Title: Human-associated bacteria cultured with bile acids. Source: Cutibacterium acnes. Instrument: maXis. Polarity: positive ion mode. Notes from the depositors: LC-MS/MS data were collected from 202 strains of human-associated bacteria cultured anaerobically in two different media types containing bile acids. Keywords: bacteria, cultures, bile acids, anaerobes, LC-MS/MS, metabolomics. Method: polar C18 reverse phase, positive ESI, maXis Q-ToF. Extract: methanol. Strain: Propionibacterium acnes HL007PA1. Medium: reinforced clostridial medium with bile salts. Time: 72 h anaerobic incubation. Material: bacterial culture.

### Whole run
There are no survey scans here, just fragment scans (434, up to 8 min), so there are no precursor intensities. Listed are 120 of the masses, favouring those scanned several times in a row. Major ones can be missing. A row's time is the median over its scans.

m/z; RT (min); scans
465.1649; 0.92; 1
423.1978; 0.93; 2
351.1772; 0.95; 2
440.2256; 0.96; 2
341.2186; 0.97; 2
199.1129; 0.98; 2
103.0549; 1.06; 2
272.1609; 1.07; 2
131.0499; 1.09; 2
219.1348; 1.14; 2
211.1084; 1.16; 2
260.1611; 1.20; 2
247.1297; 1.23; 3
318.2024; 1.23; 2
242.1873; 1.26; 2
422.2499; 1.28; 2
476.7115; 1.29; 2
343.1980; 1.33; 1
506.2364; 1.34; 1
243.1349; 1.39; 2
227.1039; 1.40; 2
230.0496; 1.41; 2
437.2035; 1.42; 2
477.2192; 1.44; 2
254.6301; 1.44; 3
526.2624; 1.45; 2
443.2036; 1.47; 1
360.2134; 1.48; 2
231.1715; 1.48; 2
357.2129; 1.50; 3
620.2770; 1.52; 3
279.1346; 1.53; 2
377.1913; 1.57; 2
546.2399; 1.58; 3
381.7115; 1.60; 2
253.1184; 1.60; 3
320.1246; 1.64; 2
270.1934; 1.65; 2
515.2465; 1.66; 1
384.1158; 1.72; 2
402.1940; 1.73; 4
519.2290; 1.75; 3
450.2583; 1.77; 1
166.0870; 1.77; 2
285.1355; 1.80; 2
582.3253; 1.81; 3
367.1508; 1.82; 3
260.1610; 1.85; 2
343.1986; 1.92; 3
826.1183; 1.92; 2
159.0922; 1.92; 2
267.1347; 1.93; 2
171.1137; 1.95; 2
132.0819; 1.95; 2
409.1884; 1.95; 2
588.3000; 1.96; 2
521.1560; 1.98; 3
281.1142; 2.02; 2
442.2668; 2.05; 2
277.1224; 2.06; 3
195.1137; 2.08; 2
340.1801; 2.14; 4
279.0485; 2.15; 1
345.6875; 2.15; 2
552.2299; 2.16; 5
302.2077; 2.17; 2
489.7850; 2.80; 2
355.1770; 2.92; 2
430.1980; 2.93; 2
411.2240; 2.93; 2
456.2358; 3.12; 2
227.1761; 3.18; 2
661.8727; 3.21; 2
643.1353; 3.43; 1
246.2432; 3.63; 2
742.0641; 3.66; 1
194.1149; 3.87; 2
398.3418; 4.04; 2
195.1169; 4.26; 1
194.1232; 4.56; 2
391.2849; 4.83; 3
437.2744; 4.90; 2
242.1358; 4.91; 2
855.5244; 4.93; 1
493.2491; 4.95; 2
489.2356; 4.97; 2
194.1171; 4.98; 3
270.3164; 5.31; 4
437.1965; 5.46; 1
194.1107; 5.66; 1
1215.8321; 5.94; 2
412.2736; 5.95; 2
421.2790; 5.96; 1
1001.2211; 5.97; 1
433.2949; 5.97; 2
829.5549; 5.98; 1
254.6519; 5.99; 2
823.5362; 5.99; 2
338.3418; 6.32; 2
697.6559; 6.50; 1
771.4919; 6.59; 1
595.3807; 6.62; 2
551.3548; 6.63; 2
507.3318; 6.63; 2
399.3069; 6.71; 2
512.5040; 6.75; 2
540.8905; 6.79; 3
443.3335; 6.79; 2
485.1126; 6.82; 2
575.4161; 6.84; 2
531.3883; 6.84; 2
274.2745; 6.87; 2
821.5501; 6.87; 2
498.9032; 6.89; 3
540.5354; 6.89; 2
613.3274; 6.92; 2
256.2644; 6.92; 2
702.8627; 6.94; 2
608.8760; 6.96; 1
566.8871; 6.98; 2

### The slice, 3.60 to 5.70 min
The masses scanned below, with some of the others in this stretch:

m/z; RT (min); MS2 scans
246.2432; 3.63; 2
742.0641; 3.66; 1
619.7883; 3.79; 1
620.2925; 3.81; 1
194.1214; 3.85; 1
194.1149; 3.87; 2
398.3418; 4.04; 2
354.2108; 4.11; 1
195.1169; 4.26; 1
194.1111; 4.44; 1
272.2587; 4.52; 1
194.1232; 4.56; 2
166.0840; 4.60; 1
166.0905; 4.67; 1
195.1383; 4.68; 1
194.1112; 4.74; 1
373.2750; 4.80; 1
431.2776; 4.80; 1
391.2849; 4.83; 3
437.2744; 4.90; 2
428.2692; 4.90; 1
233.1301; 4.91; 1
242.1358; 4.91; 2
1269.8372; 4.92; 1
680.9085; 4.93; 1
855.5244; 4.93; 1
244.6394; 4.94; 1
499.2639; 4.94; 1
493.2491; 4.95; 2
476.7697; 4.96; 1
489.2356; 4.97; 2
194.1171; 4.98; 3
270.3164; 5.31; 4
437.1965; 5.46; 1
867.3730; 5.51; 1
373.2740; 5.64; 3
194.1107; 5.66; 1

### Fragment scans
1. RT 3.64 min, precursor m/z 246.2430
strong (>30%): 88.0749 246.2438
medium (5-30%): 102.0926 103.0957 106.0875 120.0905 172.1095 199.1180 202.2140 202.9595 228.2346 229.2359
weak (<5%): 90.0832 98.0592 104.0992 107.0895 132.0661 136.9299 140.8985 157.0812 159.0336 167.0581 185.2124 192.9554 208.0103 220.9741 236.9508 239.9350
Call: Likely formula C14H31NO2 ([M+H]+, ion C14H32NO2+).

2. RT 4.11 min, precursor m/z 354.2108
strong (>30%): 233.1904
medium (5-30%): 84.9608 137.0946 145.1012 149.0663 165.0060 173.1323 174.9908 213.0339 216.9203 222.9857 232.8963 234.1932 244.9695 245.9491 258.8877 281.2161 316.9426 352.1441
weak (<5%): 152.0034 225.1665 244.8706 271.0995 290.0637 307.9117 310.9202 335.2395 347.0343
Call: Tentative composition C19H32NO3S+. A better scan would help confirm this.
Peak assignments:
233.1904 = C16H25O+
225.1665 = C14H25S+
173.1323 = C13H17+
145.1012 = C11H13+

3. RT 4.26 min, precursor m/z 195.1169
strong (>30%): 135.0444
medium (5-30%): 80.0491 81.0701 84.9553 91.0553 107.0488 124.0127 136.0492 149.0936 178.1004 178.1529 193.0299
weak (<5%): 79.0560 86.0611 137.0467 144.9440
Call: Not annotated.

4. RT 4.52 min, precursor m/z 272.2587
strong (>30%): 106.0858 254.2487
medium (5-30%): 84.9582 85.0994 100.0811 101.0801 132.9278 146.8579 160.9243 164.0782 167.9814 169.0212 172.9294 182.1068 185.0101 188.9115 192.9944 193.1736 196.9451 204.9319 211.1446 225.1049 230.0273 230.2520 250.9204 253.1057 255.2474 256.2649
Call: Ion formula C16H34NO2+; adduct and structure open.

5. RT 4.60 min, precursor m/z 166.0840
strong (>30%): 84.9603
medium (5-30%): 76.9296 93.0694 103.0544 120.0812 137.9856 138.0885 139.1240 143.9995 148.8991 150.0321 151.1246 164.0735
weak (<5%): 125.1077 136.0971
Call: Fragments with one fitting formula: 93.0694 C7H9+.

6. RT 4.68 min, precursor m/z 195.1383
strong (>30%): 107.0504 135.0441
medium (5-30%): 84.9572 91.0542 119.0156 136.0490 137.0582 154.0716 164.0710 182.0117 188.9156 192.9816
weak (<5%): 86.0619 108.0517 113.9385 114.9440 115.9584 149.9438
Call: Tentative composition C12H19O2+. A better scan would help confirm this. Some main peaks are unassigned, so the spectrum may be mixed.

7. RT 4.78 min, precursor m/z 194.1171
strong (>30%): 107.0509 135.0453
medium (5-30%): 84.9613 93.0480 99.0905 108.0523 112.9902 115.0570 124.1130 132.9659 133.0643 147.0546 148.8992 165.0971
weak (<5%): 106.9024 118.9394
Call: Ion formula C11H16NO2+; adduct and structure open. A better scan would help confirm this.

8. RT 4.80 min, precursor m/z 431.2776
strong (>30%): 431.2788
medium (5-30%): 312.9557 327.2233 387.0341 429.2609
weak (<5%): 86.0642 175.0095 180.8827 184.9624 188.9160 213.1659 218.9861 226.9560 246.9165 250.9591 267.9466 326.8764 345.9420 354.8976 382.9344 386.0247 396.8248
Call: Ion formula C24H40NaO5+; adduct and structure open. A better scan would help confirm this.

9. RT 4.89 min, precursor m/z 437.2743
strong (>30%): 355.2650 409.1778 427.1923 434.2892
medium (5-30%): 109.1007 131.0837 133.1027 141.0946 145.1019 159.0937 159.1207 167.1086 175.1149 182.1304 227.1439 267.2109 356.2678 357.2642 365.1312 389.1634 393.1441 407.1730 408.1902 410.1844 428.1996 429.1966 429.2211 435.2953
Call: Tentative composition C25H41O4S+. A better scan would help confirm this. Some main peaks are unassigned, so the spectrum may be mixed.

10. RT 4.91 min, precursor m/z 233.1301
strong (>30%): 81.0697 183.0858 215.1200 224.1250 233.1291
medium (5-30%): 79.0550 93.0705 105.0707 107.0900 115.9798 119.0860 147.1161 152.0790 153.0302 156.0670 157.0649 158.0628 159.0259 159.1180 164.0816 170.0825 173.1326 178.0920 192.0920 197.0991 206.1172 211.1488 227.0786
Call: Precursor loses H2O to 215.1200. Fragments with one fitting formula: 119.0860 C9H11+, 105.0707 C8H9+, 93.0705 C7H9+, 81.0697 C6H9+, 79.0550 C6H7+.

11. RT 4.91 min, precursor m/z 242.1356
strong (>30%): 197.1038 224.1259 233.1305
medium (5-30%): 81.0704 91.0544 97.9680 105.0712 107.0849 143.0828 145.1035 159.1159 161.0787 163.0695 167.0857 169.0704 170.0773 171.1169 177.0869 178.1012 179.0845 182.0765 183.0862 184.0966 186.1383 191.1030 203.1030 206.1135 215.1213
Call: Precursor loses H2O to 224.1259, 2 H2O to 206.1135.

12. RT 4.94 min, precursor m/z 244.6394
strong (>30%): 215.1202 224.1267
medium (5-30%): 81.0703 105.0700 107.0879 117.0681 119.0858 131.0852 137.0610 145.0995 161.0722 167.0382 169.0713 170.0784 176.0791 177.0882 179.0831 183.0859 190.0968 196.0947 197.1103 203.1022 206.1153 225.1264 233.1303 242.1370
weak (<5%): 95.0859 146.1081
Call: Unknown.

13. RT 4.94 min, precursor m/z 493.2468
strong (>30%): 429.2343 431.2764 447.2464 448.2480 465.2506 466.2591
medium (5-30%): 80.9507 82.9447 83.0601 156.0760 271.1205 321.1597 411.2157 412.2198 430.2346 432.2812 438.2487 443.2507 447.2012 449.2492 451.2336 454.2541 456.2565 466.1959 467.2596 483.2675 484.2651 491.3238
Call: Tentative composition C27H33N4O5+. A better scan would help confirm this.

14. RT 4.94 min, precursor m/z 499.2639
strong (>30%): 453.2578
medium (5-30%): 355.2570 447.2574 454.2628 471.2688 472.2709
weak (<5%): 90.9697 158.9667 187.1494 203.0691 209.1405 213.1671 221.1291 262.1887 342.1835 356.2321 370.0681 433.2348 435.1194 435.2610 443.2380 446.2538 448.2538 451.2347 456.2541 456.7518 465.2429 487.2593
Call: Tentative composition C27H40NaO7+. A better scan would help confirm this.

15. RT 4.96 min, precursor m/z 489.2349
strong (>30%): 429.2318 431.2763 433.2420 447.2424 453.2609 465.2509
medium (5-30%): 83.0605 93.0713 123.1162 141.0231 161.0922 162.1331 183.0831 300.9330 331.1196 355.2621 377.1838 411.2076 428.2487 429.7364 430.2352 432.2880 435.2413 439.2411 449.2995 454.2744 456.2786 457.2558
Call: Fragments with one fitting formula: 161.0922 C6H13N2O3+, 123.1162 C9H15+, 83.0605 C4H7N2+.

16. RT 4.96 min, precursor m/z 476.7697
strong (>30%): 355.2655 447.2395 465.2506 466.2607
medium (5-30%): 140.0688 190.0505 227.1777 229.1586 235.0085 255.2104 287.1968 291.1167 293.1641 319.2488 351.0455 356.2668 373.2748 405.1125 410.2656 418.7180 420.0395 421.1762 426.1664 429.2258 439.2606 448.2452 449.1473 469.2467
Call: Not annotated.

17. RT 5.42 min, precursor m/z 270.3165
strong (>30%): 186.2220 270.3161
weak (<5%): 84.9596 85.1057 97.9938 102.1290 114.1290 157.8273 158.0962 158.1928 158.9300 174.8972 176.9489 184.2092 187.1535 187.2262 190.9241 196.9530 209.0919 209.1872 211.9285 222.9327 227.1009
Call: Ion formula C18H40N+; adduct and structure open. A better scan would help confirm this.
Peak assignments:
270.3161 = C18H40N+ precursor
186.2220 = C12H28N+ (C6H12 lost)

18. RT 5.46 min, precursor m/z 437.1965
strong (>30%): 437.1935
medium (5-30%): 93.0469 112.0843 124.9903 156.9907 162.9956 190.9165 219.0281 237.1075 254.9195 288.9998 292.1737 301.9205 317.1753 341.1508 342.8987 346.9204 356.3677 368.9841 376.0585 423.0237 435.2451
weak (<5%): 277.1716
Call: Tentative composition C24H30NaO6+. A better scan would help confirm this.

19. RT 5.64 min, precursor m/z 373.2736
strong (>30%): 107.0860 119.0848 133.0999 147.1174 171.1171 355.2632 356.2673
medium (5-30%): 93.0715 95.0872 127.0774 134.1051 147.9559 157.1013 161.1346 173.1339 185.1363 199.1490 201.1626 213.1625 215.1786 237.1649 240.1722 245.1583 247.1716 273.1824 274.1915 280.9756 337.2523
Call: Ion formula C24H37O3+; adduct and structure open.

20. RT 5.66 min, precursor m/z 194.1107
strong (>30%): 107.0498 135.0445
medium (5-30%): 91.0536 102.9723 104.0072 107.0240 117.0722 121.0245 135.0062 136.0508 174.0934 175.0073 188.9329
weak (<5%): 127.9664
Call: Unknown.

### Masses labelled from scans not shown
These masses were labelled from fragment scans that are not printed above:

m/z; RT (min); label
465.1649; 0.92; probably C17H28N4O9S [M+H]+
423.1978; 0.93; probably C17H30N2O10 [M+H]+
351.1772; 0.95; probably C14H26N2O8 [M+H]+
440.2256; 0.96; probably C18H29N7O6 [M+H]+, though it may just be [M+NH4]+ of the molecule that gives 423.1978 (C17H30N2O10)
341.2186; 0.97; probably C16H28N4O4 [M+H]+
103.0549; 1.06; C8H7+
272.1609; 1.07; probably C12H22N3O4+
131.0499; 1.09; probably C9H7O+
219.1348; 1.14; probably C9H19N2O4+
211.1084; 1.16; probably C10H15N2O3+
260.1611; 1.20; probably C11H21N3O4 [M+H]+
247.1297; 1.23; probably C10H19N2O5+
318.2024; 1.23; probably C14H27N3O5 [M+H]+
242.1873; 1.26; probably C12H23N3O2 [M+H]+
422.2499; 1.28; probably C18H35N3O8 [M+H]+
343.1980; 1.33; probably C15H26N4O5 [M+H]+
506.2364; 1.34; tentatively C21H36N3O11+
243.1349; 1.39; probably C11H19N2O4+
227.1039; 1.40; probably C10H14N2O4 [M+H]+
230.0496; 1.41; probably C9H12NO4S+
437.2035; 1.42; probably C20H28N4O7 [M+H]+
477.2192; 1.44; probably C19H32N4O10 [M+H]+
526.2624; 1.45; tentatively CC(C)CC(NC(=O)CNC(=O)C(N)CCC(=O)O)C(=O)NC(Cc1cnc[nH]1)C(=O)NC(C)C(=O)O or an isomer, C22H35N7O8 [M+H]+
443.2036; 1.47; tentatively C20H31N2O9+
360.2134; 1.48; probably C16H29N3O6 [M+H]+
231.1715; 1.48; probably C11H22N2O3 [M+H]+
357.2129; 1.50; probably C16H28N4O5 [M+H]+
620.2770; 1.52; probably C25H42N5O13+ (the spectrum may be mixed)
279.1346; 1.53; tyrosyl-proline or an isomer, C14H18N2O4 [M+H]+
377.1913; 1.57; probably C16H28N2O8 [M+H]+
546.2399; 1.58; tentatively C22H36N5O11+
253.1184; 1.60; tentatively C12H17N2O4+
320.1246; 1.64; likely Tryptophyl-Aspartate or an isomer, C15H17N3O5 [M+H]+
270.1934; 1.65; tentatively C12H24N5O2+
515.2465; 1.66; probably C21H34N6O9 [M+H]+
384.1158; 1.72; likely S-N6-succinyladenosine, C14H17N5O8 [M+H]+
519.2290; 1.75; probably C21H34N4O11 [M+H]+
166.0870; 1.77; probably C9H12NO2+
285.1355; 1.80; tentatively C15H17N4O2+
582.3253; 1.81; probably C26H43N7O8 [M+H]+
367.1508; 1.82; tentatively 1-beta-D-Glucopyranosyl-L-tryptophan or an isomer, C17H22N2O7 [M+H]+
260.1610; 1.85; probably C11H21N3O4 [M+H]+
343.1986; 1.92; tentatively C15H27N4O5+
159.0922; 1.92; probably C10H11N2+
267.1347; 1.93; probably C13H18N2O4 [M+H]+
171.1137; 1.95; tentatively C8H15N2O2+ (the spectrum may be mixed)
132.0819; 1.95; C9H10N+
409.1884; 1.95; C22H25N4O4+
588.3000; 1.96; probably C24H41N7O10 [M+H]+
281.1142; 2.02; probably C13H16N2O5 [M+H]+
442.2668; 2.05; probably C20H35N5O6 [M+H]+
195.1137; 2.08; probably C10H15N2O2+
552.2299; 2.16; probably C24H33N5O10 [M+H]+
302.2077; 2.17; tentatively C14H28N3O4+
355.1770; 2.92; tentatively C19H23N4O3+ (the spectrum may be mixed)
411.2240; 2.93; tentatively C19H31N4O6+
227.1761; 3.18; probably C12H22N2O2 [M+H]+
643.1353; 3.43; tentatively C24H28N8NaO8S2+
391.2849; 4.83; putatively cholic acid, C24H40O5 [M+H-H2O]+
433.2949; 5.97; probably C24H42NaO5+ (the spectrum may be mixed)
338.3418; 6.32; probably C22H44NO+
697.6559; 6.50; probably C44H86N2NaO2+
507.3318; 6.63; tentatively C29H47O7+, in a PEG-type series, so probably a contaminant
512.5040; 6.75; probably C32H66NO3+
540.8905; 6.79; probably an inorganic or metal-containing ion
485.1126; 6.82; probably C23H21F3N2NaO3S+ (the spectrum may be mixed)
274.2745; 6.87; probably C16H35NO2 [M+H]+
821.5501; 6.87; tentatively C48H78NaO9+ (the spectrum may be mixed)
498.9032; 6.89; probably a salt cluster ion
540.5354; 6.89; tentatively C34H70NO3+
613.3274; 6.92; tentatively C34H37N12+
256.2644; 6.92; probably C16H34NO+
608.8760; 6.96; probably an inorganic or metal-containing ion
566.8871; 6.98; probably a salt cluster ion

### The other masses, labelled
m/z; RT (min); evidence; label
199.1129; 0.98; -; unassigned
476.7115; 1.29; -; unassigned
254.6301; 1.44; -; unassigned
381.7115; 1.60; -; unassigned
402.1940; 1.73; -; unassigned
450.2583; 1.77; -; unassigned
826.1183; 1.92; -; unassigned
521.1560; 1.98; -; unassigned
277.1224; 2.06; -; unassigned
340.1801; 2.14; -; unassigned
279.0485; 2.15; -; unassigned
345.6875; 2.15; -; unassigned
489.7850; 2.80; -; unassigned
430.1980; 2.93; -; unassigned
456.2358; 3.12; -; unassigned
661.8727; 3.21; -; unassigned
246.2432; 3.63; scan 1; probably C14H31NO2 [M+H]+
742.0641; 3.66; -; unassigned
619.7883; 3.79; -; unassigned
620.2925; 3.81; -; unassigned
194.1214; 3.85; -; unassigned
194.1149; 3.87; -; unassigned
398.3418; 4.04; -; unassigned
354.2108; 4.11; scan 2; tentatively C19H32NO3S+
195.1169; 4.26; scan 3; unassigned
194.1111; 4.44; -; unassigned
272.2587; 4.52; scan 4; probably C16H34NO2+
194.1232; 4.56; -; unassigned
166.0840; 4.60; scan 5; unassigned
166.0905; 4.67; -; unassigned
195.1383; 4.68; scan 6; tentatively C12H19O2+ (the spectrum may be mixed)
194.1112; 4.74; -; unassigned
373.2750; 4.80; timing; probably [M+H-2H2O]+ of the molecule that gives 391.2849 (putatively cholic acid)
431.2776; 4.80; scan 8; probably C24H40NaO5+
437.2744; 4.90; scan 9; tentatively C25H41O4S+ (the spectrum may be mixed)
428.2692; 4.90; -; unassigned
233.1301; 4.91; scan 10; unassigned
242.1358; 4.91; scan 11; unassigned
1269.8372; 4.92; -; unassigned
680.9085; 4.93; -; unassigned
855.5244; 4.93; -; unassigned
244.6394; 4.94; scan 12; unassigned
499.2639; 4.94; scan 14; tentatively C27H40NaO7+
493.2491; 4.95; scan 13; tentatively C27H33N4O5+
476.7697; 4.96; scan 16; unassigned
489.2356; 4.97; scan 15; unassigned
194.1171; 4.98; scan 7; probably C11H16NO2+
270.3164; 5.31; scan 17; probably C18H40N+
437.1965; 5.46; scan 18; tentatively C24H30NaO6+
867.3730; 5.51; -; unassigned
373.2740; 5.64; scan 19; probably C24H37O3+
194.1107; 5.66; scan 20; unassigned
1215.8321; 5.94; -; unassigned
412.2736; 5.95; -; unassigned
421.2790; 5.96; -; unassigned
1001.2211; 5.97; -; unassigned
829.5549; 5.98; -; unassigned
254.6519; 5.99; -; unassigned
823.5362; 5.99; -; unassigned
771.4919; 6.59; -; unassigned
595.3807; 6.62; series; probably a PEG-type polymer or detergent, one of a series 44.026 Da apart in neutral mass
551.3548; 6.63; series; probably a PEG-type polymer or detergent, one of a series 44.026 Da apart in neutral mass
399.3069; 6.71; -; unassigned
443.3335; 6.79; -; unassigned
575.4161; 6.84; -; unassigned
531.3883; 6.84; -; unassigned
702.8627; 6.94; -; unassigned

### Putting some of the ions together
- At 4.83 min, 2 masses probably come from one molecule, putatively cholic acid (C24H40O5): 391.2849 [M+H-H2O]+ and 373.2750 [M+H-2H2O]+.